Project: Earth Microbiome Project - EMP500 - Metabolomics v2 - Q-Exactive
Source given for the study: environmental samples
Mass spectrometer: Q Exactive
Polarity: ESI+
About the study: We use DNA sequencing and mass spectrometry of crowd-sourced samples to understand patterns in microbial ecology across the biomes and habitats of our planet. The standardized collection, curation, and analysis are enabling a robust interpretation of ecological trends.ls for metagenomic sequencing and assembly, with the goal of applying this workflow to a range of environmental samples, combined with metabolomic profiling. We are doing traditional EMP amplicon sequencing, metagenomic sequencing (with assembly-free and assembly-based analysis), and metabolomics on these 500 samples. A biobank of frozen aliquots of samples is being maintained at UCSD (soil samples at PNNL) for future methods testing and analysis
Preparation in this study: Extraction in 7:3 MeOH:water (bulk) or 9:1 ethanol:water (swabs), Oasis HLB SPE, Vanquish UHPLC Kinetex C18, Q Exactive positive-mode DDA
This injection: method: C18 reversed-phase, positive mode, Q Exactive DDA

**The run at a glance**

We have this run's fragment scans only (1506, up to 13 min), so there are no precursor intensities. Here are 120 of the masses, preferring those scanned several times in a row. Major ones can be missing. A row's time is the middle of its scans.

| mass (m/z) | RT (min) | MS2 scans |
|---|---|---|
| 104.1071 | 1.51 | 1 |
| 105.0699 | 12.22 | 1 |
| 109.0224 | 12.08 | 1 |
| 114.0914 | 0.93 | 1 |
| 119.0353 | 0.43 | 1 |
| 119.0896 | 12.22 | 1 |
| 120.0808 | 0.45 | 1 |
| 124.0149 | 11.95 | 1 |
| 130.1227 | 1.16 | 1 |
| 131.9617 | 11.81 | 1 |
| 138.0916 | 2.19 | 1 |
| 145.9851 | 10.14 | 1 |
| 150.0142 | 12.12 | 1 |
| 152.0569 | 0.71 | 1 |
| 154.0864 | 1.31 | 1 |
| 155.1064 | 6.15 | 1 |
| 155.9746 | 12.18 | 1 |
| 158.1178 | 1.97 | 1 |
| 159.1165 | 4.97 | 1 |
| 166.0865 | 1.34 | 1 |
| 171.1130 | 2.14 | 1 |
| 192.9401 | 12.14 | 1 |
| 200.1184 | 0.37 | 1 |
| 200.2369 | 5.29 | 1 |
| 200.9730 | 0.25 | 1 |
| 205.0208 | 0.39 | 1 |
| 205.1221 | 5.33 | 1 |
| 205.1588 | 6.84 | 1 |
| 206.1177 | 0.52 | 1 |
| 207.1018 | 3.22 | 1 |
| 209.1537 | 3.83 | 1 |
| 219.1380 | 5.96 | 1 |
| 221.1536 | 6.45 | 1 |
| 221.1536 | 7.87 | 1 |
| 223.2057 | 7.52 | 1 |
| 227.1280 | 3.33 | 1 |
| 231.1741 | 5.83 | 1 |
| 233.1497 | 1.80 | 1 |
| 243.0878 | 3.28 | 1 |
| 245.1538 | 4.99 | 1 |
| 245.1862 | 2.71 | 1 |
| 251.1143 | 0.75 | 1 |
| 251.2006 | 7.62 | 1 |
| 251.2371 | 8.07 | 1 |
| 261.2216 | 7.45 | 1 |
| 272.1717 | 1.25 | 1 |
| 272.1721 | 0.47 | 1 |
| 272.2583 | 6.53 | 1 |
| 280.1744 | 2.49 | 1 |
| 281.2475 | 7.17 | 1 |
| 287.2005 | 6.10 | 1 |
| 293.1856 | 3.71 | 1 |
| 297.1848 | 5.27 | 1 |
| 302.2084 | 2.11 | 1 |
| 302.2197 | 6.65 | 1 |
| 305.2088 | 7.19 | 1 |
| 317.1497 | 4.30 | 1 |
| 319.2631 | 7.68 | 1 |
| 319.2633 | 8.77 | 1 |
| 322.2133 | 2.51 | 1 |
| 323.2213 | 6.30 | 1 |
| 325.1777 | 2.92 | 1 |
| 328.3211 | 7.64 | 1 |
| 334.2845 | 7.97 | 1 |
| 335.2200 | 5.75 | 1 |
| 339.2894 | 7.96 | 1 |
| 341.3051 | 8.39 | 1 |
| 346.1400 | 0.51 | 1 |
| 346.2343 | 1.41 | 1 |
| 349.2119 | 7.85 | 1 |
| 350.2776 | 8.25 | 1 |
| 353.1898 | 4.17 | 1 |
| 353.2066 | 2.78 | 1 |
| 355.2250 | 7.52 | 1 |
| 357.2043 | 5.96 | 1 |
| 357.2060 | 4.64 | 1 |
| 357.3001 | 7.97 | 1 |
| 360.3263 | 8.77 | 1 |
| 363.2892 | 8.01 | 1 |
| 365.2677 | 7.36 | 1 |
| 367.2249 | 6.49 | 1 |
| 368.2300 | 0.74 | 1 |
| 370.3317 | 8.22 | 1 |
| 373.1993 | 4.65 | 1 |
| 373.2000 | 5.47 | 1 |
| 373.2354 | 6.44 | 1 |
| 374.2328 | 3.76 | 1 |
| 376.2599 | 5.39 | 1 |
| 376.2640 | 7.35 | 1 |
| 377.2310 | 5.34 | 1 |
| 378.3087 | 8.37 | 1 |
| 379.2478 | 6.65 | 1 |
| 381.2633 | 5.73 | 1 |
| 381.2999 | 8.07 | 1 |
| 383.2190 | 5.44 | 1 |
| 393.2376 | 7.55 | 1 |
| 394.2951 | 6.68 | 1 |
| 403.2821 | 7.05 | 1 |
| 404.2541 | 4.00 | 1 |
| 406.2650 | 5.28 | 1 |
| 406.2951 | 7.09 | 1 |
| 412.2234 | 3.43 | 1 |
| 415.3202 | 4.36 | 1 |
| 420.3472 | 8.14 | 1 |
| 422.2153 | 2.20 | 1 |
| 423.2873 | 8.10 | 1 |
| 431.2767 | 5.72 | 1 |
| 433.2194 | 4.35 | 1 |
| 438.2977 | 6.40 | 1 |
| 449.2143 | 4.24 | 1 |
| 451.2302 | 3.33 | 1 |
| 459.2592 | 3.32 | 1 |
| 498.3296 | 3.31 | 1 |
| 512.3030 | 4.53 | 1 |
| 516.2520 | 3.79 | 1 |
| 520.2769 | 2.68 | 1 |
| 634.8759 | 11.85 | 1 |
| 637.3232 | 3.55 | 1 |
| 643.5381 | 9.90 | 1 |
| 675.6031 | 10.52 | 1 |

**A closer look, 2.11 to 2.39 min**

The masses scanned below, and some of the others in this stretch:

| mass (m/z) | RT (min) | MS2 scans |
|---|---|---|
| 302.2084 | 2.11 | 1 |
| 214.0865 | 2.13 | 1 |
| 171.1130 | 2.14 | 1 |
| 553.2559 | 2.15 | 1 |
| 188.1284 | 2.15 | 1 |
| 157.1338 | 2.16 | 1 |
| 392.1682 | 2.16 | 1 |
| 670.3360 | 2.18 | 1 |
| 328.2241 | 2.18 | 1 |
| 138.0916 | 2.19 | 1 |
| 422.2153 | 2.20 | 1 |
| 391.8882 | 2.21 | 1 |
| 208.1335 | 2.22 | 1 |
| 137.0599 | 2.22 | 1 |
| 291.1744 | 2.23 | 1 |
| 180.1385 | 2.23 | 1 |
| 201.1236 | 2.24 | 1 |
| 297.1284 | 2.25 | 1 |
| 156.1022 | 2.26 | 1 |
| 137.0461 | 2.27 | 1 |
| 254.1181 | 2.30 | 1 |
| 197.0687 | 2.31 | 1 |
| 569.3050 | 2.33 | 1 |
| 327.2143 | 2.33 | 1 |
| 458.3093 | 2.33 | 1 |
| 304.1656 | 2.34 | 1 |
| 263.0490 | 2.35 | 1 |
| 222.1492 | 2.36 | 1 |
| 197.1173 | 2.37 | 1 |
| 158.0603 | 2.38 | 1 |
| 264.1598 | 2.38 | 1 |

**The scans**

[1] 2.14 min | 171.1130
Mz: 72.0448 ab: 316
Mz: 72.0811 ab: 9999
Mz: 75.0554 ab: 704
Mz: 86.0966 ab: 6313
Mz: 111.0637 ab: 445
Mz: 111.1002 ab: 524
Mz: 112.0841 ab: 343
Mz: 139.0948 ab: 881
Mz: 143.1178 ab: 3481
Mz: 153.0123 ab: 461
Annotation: The ion is C8H15N2O2+. A better scan would help confirm this. (p = 0.98).
Annotated peaks:
  72.0811 C4H10N+
  75.0554 C2H7N2O+
  86.0966 C5H12N+
  143.1178 C7H15N2O+

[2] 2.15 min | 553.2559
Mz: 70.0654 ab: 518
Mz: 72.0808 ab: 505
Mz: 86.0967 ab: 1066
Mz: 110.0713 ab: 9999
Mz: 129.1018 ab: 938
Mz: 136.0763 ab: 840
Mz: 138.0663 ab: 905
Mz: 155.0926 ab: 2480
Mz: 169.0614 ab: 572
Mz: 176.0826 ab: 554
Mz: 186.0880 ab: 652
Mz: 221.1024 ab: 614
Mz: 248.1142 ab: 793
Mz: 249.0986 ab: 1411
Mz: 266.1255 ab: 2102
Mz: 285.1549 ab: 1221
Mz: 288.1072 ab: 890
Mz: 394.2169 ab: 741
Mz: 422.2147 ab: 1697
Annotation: Ion formula probably C23H37N8O6S+. (p = 0.83).
Annotated peaks:
  70.0654 C4H8N+
  72.0808 C4H10N+
  86.0967 C5H12N+
  110.0713 C5H8N3+
  129.1018 C6H13N2O+
  136.0763 C8H10NO+
  138.0663 C6H8N3O+
  155.0926 C6H11N4O+
  169.0614 C7H9N2O3+
  176.0826 C9H10N3O+
  186.0880 C7H12N3O3+
  248.1142 C11H14N5O2+
  249.0986 C11H13N4O3+
  266.1255 C11H16N5O3+
  285.1549 C12H21N4O4+
  394.2169 C20H32N3O3S+
  422.2147 C18H28N7O5+

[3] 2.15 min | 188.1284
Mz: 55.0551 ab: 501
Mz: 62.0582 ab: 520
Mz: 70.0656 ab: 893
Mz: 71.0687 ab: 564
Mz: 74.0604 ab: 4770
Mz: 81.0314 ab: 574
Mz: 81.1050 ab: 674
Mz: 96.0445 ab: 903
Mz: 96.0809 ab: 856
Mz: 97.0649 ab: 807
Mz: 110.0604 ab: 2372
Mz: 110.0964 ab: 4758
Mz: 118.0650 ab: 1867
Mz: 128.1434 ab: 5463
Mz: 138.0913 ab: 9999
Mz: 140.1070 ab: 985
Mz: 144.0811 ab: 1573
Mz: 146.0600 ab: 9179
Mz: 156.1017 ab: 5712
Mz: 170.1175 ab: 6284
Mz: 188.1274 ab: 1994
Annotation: Likely formula C9H17NO3 ([M+H]+, ion C9H18NO3+). (p = 0.71).
Annotated peaks:
  55.0551 C4H7+
  70.0656 C4H8N+
  74.0604 C3H8NO+
  96.0445 C5H6NO+
  96.0809 C6H10N+
  97.0649 C6H9O+
  110.0604 C6H8NO+
  110.0964 C7H12N+
  118.0650 C8H8N+
  138.0913 C8H12NO+
  140.1070 C8H14NO+
  156.1017 C8H14NO2+
  170.1175 C9H16NO2+
  188.1274 C9H18NO3+ (precursor)

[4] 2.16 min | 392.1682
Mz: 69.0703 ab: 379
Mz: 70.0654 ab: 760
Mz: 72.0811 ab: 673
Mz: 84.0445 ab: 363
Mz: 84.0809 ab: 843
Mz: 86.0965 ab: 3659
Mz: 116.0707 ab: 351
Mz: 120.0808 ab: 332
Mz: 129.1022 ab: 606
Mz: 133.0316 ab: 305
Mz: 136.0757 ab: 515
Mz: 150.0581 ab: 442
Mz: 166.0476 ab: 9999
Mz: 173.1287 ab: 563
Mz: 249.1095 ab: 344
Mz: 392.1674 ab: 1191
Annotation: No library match. No formula scored well. Fragments with one fitting formula: 173.1287 C8H17N2O2+, 136.0757 C8H10NO+, 129.1022 C6H13N2O+, 86.0965 C5H12N+, 84.0809 C5H10N+, 72.0811 C4H10N+, 70.0654 C4H8N+. Often a marker: 86.0965 (leucine or isoleucine immonium); isomers are possible.

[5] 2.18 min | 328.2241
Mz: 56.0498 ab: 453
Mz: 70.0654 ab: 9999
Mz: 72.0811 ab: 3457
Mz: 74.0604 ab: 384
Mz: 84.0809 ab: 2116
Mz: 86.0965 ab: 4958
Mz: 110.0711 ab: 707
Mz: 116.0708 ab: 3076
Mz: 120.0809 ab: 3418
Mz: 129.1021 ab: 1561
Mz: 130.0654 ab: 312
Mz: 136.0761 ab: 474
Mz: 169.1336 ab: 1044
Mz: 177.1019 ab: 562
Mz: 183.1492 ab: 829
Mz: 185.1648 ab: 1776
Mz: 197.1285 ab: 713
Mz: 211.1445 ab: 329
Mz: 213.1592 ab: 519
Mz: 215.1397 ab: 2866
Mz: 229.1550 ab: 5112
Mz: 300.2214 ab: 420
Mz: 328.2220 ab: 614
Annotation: Likely formula C16H29N3O4 ([M+H]+, ion C16H30N3O4+). (p = 0.95).
Chance of each structure for C16H29N3O4 [M+H]+:
  Diprotin B, CC(C)CC(NC(=O)C1CCCN1C(=O)C(N)C(C)C)C(=O)O 18%
  CCC(C)C(NC(=O)C1CCCN1C(=O)C(N)C(C)C)C(=O)O 13%
  something else 69%
Annotated peaks:
  56.0498 C3H6N+
  70.0654 C4H8N+
  72.0811 C4H10N+
  84.0809 C5H10N+
  86.0965 C5H12N+
  110.0711 C5H8N3+
  116.0708 C5H10NO2+
  120.0809 C8H10N+
  129.1021 C6H13N2O+
  136.0761 C8H10NO+
  169.1336 C9H17N2O+
  177.1019 C10H13N2O+
  183.1492 C10H19N2O+
  185.1648 C10H21N2O+
  197.1285 C10H17N2O2+
  213.1592 C11H21N2O2+
  215.1397 C10H19N2O3+
  229.1550 C11H21N2O3+
  328.2220 C16H30N3O4+ (precursor)

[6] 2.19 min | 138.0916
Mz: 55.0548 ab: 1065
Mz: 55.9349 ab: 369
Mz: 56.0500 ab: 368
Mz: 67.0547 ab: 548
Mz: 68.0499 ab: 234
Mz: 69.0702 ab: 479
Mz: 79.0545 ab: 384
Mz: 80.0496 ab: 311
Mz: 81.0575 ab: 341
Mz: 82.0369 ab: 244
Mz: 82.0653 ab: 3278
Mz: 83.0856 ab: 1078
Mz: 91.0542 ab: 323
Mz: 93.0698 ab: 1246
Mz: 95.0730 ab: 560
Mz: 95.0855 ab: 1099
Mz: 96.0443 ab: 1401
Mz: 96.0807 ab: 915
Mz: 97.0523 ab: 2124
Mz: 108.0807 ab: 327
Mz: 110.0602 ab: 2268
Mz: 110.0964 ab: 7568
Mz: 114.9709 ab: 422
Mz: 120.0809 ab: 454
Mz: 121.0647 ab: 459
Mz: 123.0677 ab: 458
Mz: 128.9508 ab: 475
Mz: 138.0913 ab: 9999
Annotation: The ion is C8H12NO+. (p = 0.98).
Annotated peaks:
  55.0548 C4H7+
  56.0500 C3H6N+
  67.0547 C5H7+
  69.0702 C5H9+
  79.0545 C6H7+
  80.0496 C5H6N+
  82.0653 C5H8N+
  83.0856 C6H11+
  91.0542 C7H7+
  93.0698 C7H9+
  95.0855 C7H11+
  96.0443 C5H6NO+
  96.0807 C6H10N+
  108.0807 C7H10N+
  110.0602 C6H8NO+
  110.0964 C7H12N+
  120.0809 C8H10N+
  121.0647 C8H9O+
  138.0913 C8H12NO+ (precursor)

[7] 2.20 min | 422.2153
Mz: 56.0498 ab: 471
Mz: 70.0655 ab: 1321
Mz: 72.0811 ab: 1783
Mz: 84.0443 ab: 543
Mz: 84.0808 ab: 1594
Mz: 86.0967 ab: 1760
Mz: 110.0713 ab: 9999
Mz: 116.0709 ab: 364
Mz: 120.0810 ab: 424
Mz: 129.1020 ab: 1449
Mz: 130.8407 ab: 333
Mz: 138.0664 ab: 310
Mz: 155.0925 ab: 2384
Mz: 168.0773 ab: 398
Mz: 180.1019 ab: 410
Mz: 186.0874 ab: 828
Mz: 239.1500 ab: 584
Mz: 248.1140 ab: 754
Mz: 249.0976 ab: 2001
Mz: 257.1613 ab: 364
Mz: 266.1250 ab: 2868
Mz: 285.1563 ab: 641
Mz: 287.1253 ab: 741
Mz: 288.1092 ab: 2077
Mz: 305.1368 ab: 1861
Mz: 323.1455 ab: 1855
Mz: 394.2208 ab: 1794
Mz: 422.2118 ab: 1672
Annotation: The ion is C18H28N7O5+. (p = 0.93).
Annotated peaks:
  56.0498 C3H6N+
  70.0655 C4H8N+
  72.0811 C4H10N+
  84.0443 C4H6NO+
  84.0808 C5H10N+
  86.0967 C5H12N+
  110.0713 C5H8N3+
  120.0810 C8H10N+
  129.1020 C6H13N2O+
  155.0925 C6H11N4O+
  180.1019 C10H14NO2+
  186.0874 C7H12N3O3+
  239.1500 C11H19N4O2+
  248.1140 C11H14N5O2+
  249.0976 C11H13N4O3+
  266.1250 C11H16N5O3+
  285.1563 C12H21N4O4+
  287.1253 C13H15N6O2+
  288.1092 C13H14N5O3+
  323.1455 C13H19N6O4+
  394.2208 C17H28N7O4+
  422.2118 C18H28N7O5+ (precursor)

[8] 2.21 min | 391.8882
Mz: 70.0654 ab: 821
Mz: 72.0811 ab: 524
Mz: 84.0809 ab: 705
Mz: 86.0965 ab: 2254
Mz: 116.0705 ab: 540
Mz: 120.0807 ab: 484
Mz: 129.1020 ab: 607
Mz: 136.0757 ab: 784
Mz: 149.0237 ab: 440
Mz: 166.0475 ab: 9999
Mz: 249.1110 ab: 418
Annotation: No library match. No formula scored well. Fragments with one fitting formula: 136.0757 C8H10NO+, 129.1020 C6H13N2O+, 116.0705 C5H10NO2+, 86.0965 C5H12N+, 84.0809 C5H10N+, 72.0811 C4H10N+, 70.0654 C4H8N+. Often a marker: 86.0965 (leucine or isoleucine immonium); isomers are possible.

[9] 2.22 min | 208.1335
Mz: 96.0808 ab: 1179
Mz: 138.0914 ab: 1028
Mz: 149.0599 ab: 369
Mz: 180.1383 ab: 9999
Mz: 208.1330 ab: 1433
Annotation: The ion is C12H18NO2+. (p = 0.99).
Annotated peaks:
  96.0808 C6H10N+
  138.0914 C8H12NO+
  180.1383 C11H18NO+
  208.1330 C12H18NO2+ (precursor)

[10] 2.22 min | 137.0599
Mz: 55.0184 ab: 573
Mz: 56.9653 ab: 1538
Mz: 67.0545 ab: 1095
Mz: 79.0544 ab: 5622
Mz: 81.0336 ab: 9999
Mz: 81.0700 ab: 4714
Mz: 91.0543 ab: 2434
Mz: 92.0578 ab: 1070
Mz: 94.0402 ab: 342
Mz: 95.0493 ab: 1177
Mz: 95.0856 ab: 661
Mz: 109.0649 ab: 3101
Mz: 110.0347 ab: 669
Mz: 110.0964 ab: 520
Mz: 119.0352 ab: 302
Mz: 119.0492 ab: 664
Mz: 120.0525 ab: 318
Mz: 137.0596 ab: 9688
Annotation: The ion is C8H9O2+. (p = 1.00).
Annotated peaks:
  55.0184 C3H3O+
  67.0545 C5H7+
  79.0544 C6H7+
  81.0336 C5H5O+
  81.0700 C6H9+
  91.0543 C7H7+
  95.0493 C6H7O+
  109.0649 C7H9O+
  119.0492 C8H7O+
  137.0596 C8H9O2+ (precursor)

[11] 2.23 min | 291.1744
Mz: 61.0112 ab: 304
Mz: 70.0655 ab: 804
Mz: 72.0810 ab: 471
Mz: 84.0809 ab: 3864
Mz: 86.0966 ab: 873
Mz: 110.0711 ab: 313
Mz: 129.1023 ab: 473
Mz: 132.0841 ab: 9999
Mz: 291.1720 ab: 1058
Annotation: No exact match. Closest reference: Met-Leu, CSCCC(N)C(=O)NC(CC(C)C)C(=O)O ([M+H]+ 263.1424), shifted by +28.0313 (+C2H4). Ion C13H27N2O3S+, neutral C13H26N2O3S. Treat the relationship as a lead only.
Annotated peaks:
  61.0112 C2H5S+
  70.0655 C4H8N+
  84.0809 C5H10N+
  86.0966 C5H12N+
  132.0841 C6H14NS+
  291.1720 C13H27N2O3S+ (precursor)

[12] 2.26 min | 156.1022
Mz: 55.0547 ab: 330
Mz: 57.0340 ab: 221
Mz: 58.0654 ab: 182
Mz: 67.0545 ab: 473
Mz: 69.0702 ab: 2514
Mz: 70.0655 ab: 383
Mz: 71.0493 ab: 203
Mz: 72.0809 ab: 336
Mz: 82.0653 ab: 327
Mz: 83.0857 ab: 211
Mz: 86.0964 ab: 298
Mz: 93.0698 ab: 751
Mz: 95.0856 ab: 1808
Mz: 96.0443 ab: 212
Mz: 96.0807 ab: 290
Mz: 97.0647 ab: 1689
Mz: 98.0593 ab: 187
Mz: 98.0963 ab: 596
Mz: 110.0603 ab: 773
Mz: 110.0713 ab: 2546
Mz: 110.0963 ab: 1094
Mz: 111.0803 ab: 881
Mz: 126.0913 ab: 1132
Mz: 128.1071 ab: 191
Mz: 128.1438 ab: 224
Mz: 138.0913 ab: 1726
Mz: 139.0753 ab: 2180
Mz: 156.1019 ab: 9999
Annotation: The ion is C8H14NO2+. (p = 0.91).
Annotated peaks:
  55.0547 C4H7+
  57.0340 C3H5O+
  58.0654 C3H8N+
  67.0545 C5H7+
  69.0702 C5H9+
  70.0655 C4H8N+
  71.0493 C4H7O+
  72.0809 C4H10N+
  82.0653 C5H8N+
  83.0857 C6H11+
  86.0964 C5H12N+
  93.0698 C7H9+
  95.0856 C7H11+
  96.0443 C5H6NO+
  96.0807 C6H10N+
  97.0647 C6H9O+
  98.0593 C5H8NO+
  98.0963 C6H12N+
  110.0603 C6H8NO+
  110.0963 C7H12N+
  111.0803 C7H11O+
  126.0913 C7H12NO+
  128.1071 C7H14NO+
  138.0913 C8H12NO+
  139.0753 C8H11O2+
  156.1019 C8H14NO2+ (precursor)

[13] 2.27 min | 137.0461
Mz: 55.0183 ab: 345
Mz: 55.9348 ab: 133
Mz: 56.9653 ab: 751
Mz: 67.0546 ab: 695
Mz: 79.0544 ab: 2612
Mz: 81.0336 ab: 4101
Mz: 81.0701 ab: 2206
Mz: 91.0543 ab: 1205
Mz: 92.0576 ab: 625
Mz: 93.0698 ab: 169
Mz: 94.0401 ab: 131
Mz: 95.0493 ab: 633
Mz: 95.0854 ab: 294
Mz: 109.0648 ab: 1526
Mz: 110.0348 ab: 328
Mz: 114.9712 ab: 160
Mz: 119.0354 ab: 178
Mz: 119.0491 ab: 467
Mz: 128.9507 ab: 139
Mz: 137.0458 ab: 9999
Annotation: The ion is C5H5N4O+.

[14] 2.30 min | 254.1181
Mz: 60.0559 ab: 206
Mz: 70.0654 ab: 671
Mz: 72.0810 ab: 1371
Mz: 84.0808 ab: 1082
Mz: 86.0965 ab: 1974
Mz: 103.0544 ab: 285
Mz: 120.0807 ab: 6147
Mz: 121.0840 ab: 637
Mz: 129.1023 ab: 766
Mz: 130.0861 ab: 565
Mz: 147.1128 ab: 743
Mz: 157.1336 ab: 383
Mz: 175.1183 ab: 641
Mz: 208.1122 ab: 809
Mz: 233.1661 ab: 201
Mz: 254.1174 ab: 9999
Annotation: Ion formula probably C16H16NO2+. (p = 0.54).
Annotated peaks:
  70.0654 C4H8N+
  72.0810 C4H10N+
  84.0808 C5H10N+
  103.0544 C8H7+
  120.0807 C8H10N+
  208.1122 C15H14N+
  254.1174 C16H16NO2+ (precursor)

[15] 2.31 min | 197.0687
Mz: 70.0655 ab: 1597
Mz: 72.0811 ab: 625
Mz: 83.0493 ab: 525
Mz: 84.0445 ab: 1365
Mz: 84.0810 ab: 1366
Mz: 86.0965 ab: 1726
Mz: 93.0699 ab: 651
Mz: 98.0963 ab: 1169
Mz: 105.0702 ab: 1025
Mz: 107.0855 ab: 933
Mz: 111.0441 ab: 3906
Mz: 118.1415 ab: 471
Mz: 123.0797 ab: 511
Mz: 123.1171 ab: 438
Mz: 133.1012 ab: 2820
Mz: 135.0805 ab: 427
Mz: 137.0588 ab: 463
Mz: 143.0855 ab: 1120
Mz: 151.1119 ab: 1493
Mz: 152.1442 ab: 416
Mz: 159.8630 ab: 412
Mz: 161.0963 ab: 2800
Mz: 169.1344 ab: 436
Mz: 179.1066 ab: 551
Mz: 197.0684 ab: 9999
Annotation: The ion is C10H10N2NaO+. This ion alone may not settle the call.

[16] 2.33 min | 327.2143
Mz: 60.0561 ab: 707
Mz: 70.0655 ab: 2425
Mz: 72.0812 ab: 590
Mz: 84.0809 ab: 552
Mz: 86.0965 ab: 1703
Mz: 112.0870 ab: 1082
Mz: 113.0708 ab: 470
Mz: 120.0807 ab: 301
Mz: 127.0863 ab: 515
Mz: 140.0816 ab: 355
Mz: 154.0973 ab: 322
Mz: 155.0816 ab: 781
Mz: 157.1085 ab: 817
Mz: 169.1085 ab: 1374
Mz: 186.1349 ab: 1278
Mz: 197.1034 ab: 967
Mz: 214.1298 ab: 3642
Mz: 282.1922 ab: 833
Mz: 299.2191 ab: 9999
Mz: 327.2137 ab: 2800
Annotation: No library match. Tentative formulas, best first: C14H27N6O3+ 0.70. The first would be C14H26N6O3 as [M+H]+. If C14H27N6O3+: peaks explained: 299.2191 C13H27N6O2+, 282.1922 C13H24N5O2+, 214.1298 C8H16N5O2+, 197.1034 C8H13N4O2+, 186.1349 C7H16N5O+, 169.1085 C7H13N4O+, 157.1085 C6H13N4O+, 155.0816 C7H11N2O2+, 127.0863 C6H11N2O+, 113.0708 C5H9N2O+, 112.0870 C5H10N3+, 86.0965 C5H12N+, 84.0809 C5H10N+, 72.0812 C4H10N+, 70.0655 C4H8N+. Neutral losses: CO to 299.2191.

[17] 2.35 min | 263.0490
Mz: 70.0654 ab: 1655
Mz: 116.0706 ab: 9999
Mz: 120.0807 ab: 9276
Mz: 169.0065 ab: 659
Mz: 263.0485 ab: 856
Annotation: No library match. Tentative formulas, best first: C12H11N2O3S+ 0.87. The first would be C12H10N2O3S as [M+H]+. Fragments with one fitting formula: 120.0807 C8H10N+. Often a marker: 120.0807 (phenylalanine immonium); isomers are possible.

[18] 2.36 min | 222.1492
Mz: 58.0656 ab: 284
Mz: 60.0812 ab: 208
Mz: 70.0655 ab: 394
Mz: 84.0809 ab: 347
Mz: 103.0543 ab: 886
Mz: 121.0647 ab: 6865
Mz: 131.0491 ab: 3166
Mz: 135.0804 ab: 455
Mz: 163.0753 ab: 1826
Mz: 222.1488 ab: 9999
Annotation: Likely [(2S)-1-methoxy-1-oxo-3-phenylpropan-2-yl]-trimethylazanium, COC(=O)C(Cc1ccccc1)[N+](C)(C)C (C13H20NO2, [M]+). (p = 0.70).
Chance of each structure for C13H20NO2 [M]+:
  [(2S)-1-methoxy-1-oxo-3-phenylpropan-2-yl]-trimethylazanium, COC(=O)C(Cc1ccccc1)[N+](C)(C)C 70%
  something else 30%
Annotated peaks:
  58.0656 C3H8N+
  70.0655 C4H8N+
  84.0809 C5H10N+
  103.0543 C8H7+
  121.0647 C8H9O+
  135.0804 C9H11O+
  163.0753 C10H11O2+
  222.1488 C13H20NO2+ (precursor)

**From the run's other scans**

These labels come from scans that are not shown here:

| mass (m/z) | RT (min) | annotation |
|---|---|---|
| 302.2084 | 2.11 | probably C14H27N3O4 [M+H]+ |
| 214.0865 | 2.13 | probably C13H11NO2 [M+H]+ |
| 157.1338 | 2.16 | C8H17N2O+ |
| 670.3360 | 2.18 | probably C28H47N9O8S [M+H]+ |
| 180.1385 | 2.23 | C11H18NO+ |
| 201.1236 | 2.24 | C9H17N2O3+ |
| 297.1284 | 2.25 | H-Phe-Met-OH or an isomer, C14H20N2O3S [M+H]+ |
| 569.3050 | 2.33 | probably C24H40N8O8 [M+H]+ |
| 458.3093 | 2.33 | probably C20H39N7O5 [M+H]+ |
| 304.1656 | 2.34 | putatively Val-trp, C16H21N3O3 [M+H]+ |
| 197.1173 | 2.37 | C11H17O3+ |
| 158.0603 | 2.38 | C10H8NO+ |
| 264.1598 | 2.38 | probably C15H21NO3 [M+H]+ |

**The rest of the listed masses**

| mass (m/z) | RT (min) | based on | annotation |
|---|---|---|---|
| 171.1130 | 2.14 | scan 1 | probably C8H15N2O2+ |
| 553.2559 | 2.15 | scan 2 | tentatively C23H37N8O6S+ |
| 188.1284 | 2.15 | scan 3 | probably C9H17NO3 [M+H]+ |
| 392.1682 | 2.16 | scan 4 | unlabelled |
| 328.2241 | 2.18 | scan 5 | probably C16H29N3O4 [M+H]+ |
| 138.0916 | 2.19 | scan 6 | C8H12NO+ |
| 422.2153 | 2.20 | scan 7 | C18H28N7O5+ |
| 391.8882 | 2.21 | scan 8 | unlabelled |
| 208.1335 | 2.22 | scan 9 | C12H18NO2+ |
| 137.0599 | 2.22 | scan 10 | C8H9O2+ |
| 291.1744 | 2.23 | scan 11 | probably C13H26N2O3S [M+H]+ |
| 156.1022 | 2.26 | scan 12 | C8H14NO2+ |
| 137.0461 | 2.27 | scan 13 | probably C5H5N4O+ |
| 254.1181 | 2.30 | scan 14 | tentatively C16H16NO2+ |
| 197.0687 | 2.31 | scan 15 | probably C10H10N2NaO+ |
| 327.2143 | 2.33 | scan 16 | unlabelled |
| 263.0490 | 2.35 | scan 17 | unlabelled |
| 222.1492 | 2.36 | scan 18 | likely [(2S)-1-methoxy-1-oxo-3-phenylpropan-2-yl]-trimethylazanium, C13H20NO2 [M]+ |